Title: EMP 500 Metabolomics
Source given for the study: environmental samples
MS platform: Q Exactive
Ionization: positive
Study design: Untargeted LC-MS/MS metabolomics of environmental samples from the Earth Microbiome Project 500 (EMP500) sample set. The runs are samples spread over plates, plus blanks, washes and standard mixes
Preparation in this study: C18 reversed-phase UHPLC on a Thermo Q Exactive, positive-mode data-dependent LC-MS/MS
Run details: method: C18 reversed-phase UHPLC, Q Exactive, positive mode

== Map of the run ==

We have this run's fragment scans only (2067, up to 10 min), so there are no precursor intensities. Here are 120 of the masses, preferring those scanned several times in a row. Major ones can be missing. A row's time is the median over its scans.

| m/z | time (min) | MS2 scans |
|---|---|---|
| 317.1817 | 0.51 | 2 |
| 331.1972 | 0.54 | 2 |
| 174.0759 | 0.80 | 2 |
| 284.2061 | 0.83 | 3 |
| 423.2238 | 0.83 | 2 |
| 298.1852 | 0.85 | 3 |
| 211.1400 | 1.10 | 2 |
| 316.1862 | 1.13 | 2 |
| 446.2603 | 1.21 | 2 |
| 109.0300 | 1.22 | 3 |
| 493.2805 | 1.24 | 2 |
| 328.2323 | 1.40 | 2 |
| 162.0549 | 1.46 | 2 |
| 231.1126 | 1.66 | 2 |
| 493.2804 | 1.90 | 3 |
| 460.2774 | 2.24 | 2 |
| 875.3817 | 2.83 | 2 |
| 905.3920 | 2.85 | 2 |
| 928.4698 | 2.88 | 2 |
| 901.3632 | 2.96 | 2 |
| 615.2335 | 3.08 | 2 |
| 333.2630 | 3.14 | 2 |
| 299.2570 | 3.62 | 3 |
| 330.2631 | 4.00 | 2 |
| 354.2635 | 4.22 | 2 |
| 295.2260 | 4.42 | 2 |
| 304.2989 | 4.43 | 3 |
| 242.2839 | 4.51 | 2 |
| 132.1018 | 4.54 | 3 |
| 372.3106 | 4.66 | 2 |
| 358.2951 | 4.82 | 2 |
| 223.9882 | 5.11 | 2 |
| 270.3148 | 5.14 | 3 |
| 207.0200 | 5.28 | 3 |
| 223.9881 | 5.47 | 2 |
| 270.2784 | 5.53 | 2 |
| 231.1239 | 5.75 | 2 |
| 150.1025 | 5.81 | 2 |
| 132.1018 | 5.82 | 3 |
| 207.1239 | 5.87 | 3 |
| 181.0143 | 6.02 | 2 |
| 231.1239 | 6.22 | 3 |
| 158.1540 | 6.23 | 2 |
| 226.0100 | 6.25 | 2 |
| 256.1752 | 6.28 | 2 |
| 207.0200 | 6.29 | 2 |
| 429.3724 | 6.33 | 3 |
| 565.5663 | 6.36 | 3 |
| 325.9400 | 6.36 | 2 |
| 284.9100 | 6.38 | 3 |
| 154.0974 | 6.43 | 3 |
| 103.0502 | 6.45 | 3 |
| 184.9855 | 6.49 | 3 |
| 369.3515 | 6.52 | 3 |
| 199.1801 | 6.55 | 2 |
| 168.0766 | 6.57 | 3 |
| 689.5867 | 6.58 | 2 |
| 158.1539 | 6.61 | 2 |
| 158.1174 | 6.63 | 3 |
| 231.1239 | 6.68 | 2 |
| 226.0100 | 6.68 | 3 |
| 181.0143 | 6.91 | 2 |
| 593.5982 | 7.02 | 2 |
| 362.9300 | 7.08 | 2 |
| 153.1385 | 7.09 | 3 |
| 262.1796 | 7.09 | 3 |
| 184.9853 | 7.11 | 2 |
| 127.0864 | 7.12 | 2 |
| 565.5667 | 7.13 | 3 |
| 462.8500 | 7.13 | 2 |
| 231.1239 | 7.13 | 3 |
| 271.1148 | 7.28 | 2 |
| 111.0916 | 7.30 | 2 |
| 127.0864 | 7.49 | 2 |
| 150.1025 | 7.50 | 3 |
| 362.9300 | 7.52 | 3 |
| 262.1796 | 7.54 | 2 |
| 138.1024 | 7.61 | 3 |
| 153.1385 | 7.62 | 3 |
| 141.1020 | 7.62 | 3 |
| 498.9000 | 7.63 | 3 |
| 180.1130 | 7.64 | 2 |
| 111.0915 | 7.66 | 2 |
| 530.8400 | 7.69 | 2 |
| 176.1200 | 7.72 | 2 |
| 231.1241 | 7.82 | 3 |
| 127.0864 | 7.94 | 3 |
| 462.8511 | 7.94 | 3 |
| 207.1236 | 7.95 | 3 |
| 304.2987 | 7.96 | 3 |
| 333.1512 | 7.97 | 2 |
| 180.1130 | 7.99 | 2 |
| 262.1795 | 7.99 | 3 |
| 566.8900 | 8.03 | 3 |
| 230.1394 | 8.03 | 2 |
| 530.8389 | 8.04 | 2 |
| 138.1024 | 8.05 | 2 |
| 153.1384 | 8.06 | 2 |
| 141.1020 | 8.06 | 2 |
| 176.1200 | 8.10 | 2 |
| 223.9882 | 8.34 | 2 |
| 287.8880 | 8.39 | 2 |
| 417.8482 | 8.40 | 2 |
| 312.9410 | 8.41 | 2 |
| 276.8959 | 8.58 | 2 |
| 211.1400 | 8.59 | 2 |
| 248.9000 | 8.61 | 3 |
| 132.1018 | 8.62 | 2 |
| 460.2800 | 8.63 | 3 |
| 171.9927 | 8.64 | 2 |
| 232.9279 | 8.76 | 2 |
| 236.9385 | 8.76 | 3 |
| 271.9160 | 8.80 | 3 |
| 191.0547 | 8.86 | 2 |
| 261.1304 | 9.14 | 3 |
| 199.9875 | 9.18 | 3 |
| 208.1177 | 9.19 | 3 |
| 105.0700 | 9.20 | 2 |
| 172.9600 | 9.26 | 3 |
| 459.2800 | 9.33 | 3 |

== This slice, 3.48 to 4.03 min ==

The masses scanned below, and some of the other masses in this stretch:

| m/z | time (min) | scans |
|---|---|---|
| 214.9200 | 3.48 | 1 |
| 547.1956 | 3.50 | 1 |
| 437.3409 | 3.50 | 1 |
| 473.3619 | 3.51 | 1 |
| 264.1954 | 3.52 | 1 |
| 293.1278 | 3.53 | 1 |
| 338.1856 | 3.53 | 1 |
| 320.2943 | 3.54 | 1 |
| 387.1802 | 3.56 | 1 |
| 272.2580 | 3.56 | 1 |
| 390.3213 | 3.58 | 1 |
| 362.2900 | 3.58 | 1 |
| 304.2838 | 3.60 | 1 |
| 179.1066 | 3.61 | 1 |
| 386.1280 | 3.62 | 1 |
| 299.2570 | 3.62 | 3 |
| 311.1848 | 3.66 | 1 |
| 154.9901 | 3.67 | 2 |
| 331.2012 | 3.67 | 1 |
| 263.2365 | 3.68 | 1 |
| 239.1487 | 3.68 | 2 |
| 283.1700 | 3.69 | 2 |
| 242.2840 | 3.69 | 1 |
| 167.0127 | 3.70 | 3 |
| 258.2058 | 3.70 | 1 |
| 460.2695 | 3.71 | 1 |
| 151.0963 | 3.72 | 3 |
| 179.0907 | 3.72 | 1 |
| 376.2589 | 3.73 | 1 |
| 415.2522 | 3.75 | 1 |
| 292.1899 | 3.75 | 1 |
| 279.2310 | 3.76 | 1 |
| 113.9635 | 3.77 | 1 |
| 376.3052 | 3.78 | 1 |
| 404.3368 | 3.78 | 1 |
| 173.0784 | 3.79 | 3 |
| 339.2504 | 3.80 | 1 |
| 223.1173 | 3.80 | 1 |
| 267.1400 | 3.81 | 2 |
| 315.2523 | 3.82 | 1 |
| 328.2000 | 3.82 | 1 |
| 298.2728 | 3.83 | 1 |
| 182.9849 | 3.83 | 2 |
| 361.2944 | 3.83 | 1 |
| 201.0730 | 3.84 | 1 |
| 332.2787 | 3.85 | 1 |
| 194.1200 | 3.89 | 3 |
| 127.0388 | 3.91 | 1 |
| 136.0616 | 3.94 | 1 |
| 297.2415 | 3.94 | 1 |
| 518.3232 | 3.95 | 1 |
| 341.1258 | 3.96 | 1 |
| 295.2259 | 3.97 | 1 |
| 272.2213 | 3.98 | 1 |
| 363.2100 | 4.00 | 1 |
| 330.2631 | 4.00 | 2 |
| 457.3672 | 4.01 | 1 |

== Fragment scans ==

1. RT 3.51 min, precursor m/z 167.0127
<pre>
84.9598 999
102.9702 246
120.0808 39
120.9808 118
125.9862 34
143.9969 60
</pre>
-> Likely inorganic or metal-containing ion.

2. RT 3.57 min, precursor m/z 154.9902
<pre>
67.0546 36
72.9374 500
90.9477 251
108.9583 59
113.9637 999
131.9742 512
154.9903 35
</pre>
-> Likely inorganic or metal-containing ion.

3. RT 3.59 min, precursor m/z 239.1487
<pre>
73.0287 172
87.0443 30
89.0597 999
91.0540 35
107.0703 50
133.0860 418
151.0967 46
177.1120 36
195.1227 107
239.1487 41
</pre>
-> Ion formula C10H23O6+; adduct and structure open. May be an in-source fragment.
Peak formulas, by exact mass:
  m/z 73.0287 C3H5O2+
  m/z 89.0597 C4H9O2+
  m/z 107.0703 C4H11O3+
  m/z 133.0860 C6H13O3+
  m/z 151.0967 C6H15O4+ (loss of C4H8O2)
  m/z 195.1227 C8H19O5+ (loss of C2H4O)
  m/z 239.1487 C10H23O6+ precursor

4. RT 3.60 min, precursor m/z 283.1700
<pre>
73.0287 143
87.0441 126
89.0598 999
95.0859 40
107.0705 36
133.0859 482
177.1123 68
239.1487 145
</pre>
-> Fragments with one fitting formula: 133.0859 C6H13O3+, 89.0598 C4H9O2+, 87.0441 C4H7O2+, 73.0287 C3H5O2+.

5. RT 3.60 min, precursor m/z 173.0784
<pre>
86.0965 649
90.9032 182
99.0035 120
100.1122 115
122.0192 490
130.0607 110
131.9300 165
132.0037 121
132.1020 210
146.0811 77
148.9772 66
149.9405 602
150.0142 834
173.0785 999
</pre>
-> Unassigned.

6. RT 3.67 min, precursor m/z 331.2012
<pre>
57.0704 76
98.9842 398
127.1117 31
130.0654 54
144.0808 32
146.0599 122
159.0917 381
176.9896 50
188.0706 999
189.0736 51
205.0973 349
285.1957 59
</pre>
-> [M+H]+ of C19H26N2O3, probably Trp-C8:0, CCCCCCCC(=O)NC(Cc1c[nH]c2ccccc12)C(=O)O.
Possible structures for C19H26N2O3 [M+H]+ (probability):
  Trp-C8:0, CCCCCCCC(=O)NC(Cc1c[nH]c2ccccc12)C(=O)O, p=86%
  other, p=14%
Peak formulas, by exact mass:
  m/z 57.0704 C4H9+ from *CCCC
  m/z 130.0654 C9H8N+ indolylmethyl (quinolinium)
  m/z 146.0599 C9H8NO+
  m/z 159.0917 C10H11N2+ tryptophan immonium
  m/z 188.0706 C11H10NO2+ from *C(Cc1c[nH]c2ccccc12)C(=O)O
  m/z 205.0973 C11H13N2O2+ from *NC(Cc1c[nH]c2ccccc12)C(=O)O
  m/z 285.1957 C18H25N2O+ (loss of CH2O2)

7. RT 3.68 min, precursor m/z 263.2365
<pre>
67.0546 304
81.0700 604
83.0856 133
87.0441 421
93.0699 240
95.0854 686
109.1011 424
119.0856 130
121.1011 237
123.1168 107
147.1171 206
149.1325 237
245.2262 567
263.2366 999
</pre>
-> Ion formula C18H31O+; adduct and structure open. Likely class: Fatty Acyls.
Peak formulas, by exact mass:
  m/z 67.0546 C5H7+
  m/z 81.0700 C6H9+
  m/z 83.0856 C6H11+
  m/z 93.0699 C7H9+
  m/z 95.0854 C7H11+
  m/z 109.1011 C8H13+
  m/z 119.0856 C9H11+
  m/z 121.1011 C9H13+
  m/z 123.1168 C9H15+
  m/z 147.1171 C11H15+
  m/z 149.1325 C11H17+
  m/z 245.2262 C18H29+ (loss of H2O)
  m/z 263.2366 C18H31O+ precursor

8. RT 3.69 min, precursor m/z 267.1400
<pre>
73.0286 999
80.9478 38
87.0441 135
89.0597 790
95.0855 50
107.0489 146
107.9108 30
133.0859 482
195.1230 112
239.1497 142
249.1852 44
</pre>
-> Fragments with one fitting formula: 89.0597 C4H9O2+, 87.0441 C4H7O2+, 73.0286 C3H5O2+.

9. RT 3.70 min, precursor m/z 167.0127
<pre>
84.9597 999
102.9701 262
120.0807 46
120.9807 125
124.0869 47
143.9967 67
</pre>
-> Likely inorganic or metal-containing ion.

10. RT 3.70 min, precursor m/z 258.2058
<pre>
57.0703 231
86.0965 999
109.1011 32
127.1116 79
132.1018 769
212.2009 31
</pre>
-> C14H27NO3, seen as [M+H]+. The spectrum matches Leu-C8:0, CCCCCCCC(=O)NC(CC(C)C)C(=O)O (MSI level 2). A positional isomer or stereoisomer could give the same spectrum.
Peak formulas, by exact mass:
  m/z 57.0703 C4H9+
  m/z 86.0965 C5H12N+
  m/z 109.1011 C8H13+
  m/z 127.1116 C8H15O+
  m/z 132.1018 C6H14NO2+
  m/z 212.2009 C13H26NO+ (loss of CH2O2)

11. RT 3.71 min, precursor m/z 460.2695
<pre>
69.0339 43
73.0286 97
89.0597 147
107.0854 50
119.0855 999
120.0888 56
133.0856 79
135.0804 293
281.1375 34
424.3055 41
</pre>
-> Tentative formulas, best first: C26H38NO6+, score 0.56. Assuming C26H38NO6+: fragments: 135.0804 C9H11O+, 119.0855 C9H11+, 107.0854 C8H11+, 73.0286 C3H5O2+, 69.0339 C4H5O+. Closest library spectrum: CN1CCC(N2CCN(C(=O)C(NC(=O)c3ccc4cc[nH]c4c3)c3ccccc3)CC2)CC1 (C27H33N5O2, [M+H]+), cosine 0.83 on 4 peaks; too weak to name it.

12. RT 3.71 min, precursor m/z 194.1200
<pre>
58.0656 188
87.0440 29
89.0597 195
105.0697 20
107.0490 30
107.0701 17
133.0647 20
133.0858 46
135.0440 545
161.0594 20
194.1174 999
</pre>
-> Likely formula C11H15NO2 ([M+H]+, ion C11H16NO2+).
Possible structures for C11H15NO2 [M+H]+ (probability):
  Butyl 4-aminobenzoate, CCCCOC(=O)c1ccc(N)cc1, p=20%
  pentyl pyridine-4-carboxylate, CCCCCOC(=O)c1ccncc1, p=4%
  other, p=76%
Peak formulas, by exact mass:
  m/z 58.0656 C3H8N+
  m/z 87.0440 C4H7O2+
  m/z 107.0490 C7H7O+ (loss of C4H9NO)
  m/z 135.0440 C8H7O2+ (loss of C3H9N)
  m/z 194.1174 C11H16NO2+ precursor

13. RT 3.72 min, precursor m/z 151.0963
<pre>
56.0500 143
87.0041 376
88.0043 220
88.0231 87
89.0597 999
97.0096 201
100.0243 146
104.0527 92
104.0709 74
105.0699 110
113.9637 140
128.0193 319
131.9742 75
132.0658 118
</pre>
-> [M+H]+ of C6H14O4, probably Triethylene glycol, OCCOCCOCCO. Much of the strong signal is not assigned to this ion.

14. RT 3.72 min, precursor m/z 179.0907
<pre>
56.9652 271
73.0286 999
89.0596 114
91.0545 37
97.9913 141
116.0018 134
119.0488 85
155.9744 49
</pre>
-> Ion formula probably C7H15O5+.
Possible structures for C7H14O5 [M+H]+ (probability):
  2-[2-(2-hydroxyethoxy)ethoxy]ethyl formate, O=COCCOCCOCCO, p=40%
  other, p=60%
Peak formulas, by exact mass:
  m/z 73.0286 C3H5O2+
  m/z 89.0596 C4H9O2+ (loss of C3H6O3)

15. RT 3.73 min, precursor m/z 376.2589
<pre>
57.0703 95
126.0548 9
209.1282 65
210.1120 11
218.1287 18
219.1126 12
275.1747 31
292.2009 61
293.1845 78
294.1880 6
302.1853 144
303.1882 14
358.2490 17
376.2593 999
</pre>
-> [M+H]+ of C21H33N3O3, probably CC(C)(C)C(=O)Nc1cc(NC(=O)C(C)(C)C)cc(NC(=O)C(C)(C)C)c1.
Possible structures for C21H33N3O3 [M+H]+ (probability):
  CC(C)(C)C(=O)Nc1cc(NC(=O)C(C)(C)C)cc(NC(=O)C(C)(C)C)c1, p=76%
  other, p=24%
Peak formulas, by exact mass:
  m/z 57.0703 C4H9+ from *C(C)(C)C
  m/z 126.0548 C6H8NO2+
  m/z 209.1282 C11H17N2O2+
  m/z 210.1120 C11H16NO3+
  m/z 218.1287 C12H16N3O+
  m/z 219.1126 C12H15N2O2+
  m/z 275.1747 C16H23N2O2+ from *c1cc(NC(=O)C(C)(C)C)cc(NC(=O)C(C)(C)C)c1
  m/z 292.2009 C16H26N3O2+ from *Nc1cc(NC(=O)C(C)(C)C)cc(NC(=O)C(C)(C)C)c1
  m/z 293.1845 C16H25N2O3+ (loss of C5H9N)
  m/z 302.1853 C17H24N3O2+ (loss of C4H10O)
  m/z 358.2490 C21H32N3O2+ (loss of H2O)
  m/z 376.2593 C21H34N3O3+ precursor

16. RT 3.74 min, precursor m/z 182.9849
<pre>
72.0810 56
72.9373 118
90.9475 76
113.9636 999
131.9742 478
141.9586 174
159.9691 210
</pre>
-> Likely inorganic or metal-containing ion.

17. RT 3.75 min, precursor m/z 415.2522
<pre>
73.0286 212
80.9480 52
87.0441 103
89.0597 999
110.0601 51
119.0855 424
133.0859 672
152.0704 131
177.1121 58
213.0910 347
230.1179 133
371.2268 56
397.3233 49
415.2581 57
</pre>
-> [M+H]+ of C18H38O10, probably Nonaethylene glycol, OCCOCCOCCOCCOCCOCCOCCOCCOCCO. Likely class: Organooxygen compounds. This scan alone may not settle the call.
Possible structures for C18H38O10 [M+H]+ (probability):
  Nonaethylene glycol, OCCOCCOCCOCCOCCOCCOCCOCCOCCO, p=81%
  other, p=19%
Peak formulas, by exact mass:
  m/z 73.0286 C3H5O2+
  m/z 87.0441 C4H7O2+
  m/z 89.0597 C4H9O2+ from *CCOCCO
  m/z 119.0855 C9H11+
  m/z 133.0859 C6H13O3+ from *CCOCCOCCO
  m/z 177.1121 C8H17O4+ from *CCOCCOCCOCCO
  m/z 213.0910 C14H13O2+
  m/z 371.2268 C16H35O9+ (loss of C2H4O)
  m/z 415.2581 C18H39O10+ precursor

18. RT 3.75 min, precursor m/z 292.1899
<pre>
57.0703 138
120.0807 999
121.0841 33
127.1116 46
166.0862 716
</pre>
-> C17H25NO3, seen as [M+H]+. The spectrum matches Phe-C8:0, CCCCCCCC(=O)NC(Cc1ccccc1)C(=O)O (MSI level 2).
Peak formulas, by exact mass:
  m/z 57.0703 C4H9+ from *CCCC
  m/z 120.0807 C8H10N+ phenylalanine immonium
  m/z 127.1116 C8H15O+ from *C(=O)CCCCCCC
  m/z 166.0862 C9H12NO2+ from *NC(Cc1ccccc1)C(=O)O

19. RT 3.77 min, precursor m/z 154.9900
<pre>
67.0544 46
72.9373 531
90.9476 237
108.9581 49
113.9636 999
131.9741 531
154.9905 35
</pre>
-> Likely inorganic or metal-containing ion.

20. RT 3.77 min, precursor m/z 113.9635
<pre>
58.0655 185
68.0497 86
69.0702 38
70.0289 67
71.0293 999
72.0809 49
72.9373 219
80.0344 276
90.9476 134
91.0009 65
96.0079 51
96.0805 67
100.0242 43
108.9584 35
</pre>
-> Unassigned.

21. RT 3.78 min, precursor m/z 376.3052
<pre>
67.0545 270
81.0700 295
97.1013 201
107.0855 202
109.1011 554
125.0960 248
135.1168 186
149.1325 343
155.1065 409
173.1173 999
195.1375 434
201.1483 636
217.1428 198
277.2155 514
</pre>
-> Likely formula C20H38O5 ([M+NH4]+, ion C20H42NO5+).
Peak formulas, by exact mass:
  m/z 67.0545 C5H7+
  m/z 81.0700 C6H9+
  m/z 97.1013 C7H13+
  m/z 107.0855 C8H11+
  m/z 109.1011 C8H13+
  m/z 125.0960 C8H13O+
  m/z 135.1168 C10H15+
  m/z 149.1325 C11H17+
  m/z 155.1065 C9H15O2+
  m/z 173.1173 C9H17O3+
  m/z 195.1375 C12H19O2+
  m/z 201.1483 C11H21O3+
  m/z 217.1428 C11H21O4+
  m/z 277.2155 C18H29O2+

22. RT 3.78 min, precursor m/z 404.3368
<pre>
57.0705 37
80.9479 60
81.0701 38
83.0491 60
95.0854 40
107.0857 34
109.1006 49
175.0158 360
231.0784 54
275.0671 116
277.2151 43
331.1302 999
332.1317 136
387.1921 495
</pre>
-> Ion formula probably C22H46NO5+. This scan alone may not settle the call. Much of the strong signal is not assigned to this ion.

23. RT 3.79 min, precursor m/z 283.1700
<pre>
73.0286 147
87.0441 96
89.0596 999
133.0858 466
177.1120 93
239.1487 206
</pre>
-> Fragments with one fitting formula: 133.0858 C6H13O3+, 89.0596 C4H9O2+, 87.0441 C4H7O2+, 73.0286 C3H5O2+.

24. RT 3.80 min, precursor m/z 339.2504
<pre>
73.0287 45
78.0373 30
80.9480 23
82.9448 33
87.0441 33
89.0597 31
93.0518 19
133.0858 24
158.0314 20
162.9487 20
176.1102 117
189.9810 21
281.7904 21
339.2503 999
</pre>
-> Fragments with one fitting formula: 89.0597 C4H9O2+, 87.0441 C4H7O2+, 73.0287 C3H5O2+.

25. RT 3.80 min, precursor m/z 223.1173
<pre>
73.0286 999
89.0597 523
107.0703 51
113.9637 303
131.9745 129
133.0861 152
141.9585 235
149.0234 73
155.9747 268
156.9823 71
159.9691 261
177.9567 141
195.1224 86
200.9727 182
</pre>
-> Tentatively 2-[2-[2-(2-hydroxyethoxy)ethoxy]ethoxy]ethyl formate, O=COCCOCCOCCOCCO (C9H18O6, [M+H]+).
Possible structures for C9H18O6 [M+H]+ (probability):
  2-[2-[2-(2-hydroxyethoxy)ethoxy]ethoxy]ethyl formate, O=COCCOCCOCCOCCO, p=51%
  other, p=49%
Peak formulas, by exact mass:
  m/z 73.0286 C3H5O2+
  m/z 89.0597 C4H9O2+
  m/z 107.0703 C4H11O3+
  m/z 133.0861 C6H13O3+ (loss of C3H6O3)
  m/z 195.1224 C8H19O5+ (loss of CO)

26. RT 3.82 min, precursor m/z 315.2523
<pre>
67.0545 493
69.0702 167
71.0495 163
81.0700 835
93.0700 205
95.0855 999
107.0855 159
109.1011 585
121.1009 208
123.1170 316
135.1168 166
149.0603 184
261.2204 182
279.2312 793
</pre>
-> Likely formula C18H34O4 ([M+H]+, ion C18H35O4+).
Possible structures for C18H34O4 [M+H]+ (probability):
  18-hydroxy-(9,10)-epoxy-octadecanoate, O=C(O)CCCCCCCC1OC1CCCCCCCCO, p=10%
  other, p=90%
Peak formulas, by exact mass:
  m/z 67.0545 C5H7+
  m/z 69.0702 C5H9+
  m/z 71.0495 C4H7O+
  m/z 81.0700 C6H9+
  m/z 93.0700 C7H9+
  m/z 95.0855 C7H11+
  m/z 107.0855 C8H11+
  m/z 109.1011 C8H13+
  m/z 121.1009 C9H13+
  m/z 123.1170 C9H15+
  m/z 135.1168 C10H15+
  m/z 261.2204 C18H29O+ (loss of 3 H2O)
  m/z 279.2312 C18H31O2+ (loss of 2 H2O)

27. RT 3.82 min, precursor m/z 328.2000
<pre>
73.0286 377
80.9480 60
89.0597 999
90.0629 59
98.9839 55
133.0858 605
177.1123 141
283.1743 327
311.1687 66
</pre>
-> Fragments with one fitting formula: 89.0597 C4H9O2+, 73.0286 C3H5O2+.

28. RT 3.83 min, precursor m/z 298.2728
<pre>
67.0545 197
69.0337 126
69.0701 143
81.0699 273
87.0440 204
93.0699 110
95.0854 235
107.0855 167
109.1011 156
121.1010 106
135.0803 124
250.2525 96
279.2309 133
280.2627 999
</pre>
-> A weak lead: SPB 18:2;O2, C18H35NO2, [M+H]+.
Peak formulas, by exact mass:
  m/z 67.0545 C5H7+
  m/z 69.0337 C4H5O+
  m/z 69.0701 C5H9+
  m/z 81.0699 C6H9+
  m/z 87.0440 C4H7O2+
  m/z 93.0699 C7H9+
  m/z 95.0854 C7H11+
  m/z 107.0855 C8H11+
  m/z 109.1011 C8H13+
  m/z 121.1010 C9H13+
  m/z 135.0803 C9H11O+
  m/z 250.2525 C17H32N+ (loss of CH4O2)
  m/z 280.2627 C18H34NO+ (loss of H2O)

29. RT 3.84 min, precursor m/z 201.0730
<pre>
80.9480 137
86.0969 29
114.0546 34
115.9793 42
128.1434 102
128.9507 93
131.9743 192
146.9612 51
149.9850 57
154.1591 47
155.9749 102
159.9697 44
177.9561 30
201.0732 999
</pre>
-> Likely inorganic or metal-containing ion.

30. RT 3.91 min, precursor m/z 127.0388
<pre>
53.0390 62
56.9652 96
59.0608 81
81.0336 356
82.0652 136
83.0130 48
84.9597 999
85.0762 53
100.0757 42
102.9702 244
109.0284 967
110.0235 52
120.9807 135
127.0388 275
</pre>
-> Ion formula C6H7O3+; adduct and structure open.

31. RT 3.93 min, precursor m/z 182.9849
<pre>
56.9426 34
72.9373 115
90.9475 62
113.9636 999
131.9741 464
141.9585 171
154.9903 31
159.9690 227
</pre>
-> Likely inorganic or metal-containing ion.

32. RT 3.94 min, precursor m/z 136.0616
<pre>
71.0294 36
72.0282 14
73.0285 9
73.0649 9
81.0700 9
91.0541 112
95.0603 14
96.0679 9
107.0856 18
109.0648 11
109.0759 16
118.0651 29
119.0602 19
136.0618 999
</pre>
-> Ion formula probably C5H6N5+. This scan alone may not settle the call.

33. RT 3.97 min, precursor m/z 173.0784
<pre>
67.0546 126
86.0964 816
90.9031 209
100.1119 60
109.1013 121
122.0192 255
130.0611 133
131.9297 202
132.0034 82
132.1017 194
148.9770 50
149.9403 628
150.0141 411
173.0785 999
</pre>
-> Unassigned.

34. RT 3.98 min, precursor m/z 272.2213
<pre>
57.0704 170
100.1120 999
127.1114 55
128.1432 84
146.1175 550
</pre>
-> [M+H]+ of C15H29NO3, probably 2-(octanoylamino)heptanoic acid, CCCCCCCC(=O)NC(CCCCC)C(=O)O.
Possible structures for C15H29NO3 [M+H]+ (probability):
  2-(octanoylamino)heptanoic acid, CCCCCCCC(=O)NC(CCCCC)C(=O)O, p=82%
  other, p=18%
Peak formulas, by exact mass:
  m/z 57.0704 C4H9+ from *CCCC
  m/z 100.1120 C6H14N+
  m/z 127.1114 C8H15O+ from *C(=O)CCCCCCC
  m/z 128.1432 C8H18N+
  m/z 146.1175 C7H16NO2+ from *NC(CCCCC)C(=O)O

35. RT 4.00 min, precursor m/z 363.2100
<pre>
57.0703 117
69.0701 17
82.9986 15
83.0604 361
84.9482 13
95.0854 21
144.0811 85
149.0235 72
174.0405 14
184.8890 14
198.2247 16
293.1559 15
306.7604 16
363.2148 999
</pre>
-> Fragments with one fitting formula: 144.0811 C10H10N+, 95.0854 C7H11+, 83.0604 C4H7N2+, 57.0703 C4H9+. Tentative formulas, best first: C16H31N2O7+, score 0.19.

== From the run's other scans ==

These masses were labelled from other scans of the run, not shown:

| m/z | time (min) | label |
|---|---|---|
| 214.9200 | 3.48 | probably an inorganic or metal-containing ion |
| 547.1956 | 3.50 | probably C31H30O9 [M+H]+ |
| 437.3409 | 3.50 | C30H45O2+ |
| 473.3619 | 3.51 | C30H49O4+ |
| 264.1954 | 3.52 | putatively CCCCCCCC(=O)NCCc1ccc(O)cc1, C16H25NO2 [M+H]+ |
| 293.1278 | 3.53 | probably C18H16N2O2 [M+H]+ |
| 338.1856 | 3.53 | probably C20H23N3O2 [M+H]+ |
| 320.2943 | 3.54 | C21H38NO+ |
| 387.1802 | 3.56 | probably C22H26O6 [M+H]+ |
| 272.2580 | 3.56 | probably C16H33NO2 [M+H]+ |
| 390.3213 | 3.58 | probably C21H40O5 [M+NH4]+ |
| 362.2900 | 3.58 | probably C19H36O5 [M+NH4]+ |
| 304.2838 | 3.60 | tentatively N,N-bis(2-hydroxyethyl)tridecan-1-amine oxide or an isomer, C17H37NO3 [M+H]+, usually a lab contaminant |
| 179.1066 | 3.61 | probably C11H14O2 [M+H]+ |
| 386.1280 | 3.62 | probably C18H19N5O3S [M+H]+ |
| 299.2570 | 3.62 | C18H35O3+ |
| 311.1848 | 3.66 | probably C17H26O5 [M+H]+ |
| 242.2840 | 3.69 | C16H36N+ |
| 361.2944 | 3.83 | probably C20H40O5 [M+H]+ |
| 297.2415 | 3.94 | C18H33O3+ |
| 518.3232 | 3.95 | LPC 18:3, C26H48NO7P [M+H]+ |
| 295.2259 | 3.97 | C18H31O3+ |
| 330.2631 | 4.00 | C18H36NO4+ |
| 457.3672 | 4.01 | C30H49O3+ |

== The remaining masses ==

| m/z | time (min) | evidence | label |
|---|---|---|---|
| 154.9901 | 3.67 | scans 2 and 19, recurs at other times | probably an inorganic or metal-containing ion (perhaps background, or a peak's tail) |
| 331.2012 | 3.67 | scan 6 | likely Trp-C8:0, C19H26N2O3 [M+H]+ |
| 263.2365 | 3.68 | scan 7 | C18H31O+ |
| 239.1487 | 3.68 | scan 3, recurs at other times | C10H23O6+ (perhaps background, or a peak's tail) |
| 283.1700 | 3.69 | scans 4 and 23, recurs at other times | not assigned (perhaps background, or a peak's tail) |
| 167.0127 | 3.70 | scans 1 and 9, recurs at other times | probably an inorganic or metal-containing ion (perhaps background, or a peak's tail) |
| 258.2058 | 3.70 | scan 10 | putatively Leu-C8:0 or an isomer, C14H27NO3 [M+H]+ |
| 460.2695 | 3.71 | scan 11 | not assigned |
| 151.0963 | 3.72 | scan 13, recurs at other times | likely Triethylene glycol, C6H14O4 [M+H]+ (the spectrum may be mixed), usually a lab contaminant (perhaps background, or a peak's tail) |
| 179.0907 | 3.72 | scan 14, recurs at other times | tentatively C7H15O5+ (perhaps background, or a peak's tail) |
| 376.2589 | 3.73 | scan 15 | likely CC(C)(C)C(=O)Nc1cc(NC(=O)C(C)(C)C)cc(NC(=O)C(C)(C)C)c1, C21H33N3O3 [M+H]+, usually a lab contaminant |
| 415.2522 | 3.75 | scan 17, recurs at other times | likely Nonaethylene glycol, C18H38O10 [M+H]+, usually a lab contaminant (perhaps background, or a peak's tail) |
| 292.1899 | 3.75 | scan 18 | putatively Phe-C8:0, C17H25NO3 [M+H]+ |
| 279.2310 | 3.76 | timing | probably [M+H-2H2O]+ of the molecule that gives 315.2523 (C18H34O4) |
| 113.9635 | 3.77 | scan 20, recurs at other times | not assigned (perhaps background, or a peak's tail) |
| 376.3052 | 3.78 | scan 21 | probably C20H38O5 [M+NH4]+ |
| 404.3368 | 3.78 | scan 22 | tentatively C22H46NO5+ (the spectrum may be mixed) |
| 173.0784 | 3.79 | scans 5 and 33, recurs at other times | not assigned (perhaps background, or a peak's tail) |
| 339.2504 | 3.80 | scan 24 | not assigned |
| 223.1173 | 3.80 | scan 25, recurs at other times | tentatively 2-[2-[2-(2-hydroxyethoxy)ethoxy]ethoxy]ethyl formate, C9H18O6 [M+H]+, usually a lab contaminant (perhaps background, or a peak's tail) |
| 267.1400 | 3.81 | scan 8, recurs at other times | not assigned (perhaps background, or a peak's tail) |
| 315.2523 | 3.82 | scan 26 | probably C18H34O4 [M+H]+ |
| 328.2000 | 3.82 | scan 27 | not assigned |
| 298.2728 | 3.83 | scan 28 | tentatively SPB 18:2;O2, C18H35NO2 [M+H]+ |
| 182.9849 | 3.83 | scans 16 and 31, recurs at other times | probably an inorganic or metal-containing ion (perhaps background, or a peak's tail) |
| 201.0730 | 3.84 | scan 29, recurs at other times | probably an inorganic or metal-containing ion (perhaps background, or a peak's tail) |
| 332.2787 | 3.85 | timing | probably [M+NH4]+ of the molecule that gives 315.2523 (C18H34O4) |
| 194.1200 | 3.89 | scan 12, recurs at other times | probably C11H15NO2 [M+H]+ (perhaps background, or a peak's tail) |
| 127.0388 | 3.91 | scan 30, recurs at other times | probably C6H7O3+ (perhaps background, or a peak's tail) |
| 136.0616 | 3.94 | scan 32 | tentatively C5H6N5+ |
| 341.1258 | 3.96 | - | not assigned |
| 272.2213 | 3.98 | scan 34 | likely 2-(octanoylamino)heptanoic acid, C15H29NO3 [M+H]+ |
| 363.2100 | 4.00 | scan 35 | not assigned |

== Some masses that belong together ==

- At 3.82 min, 3 masses probably come from one molecule, C18H34O4: 315.2523 [M+H]+, 332.2787 [M+NH4]+ and 279.2310 [M+H-2H2O]+.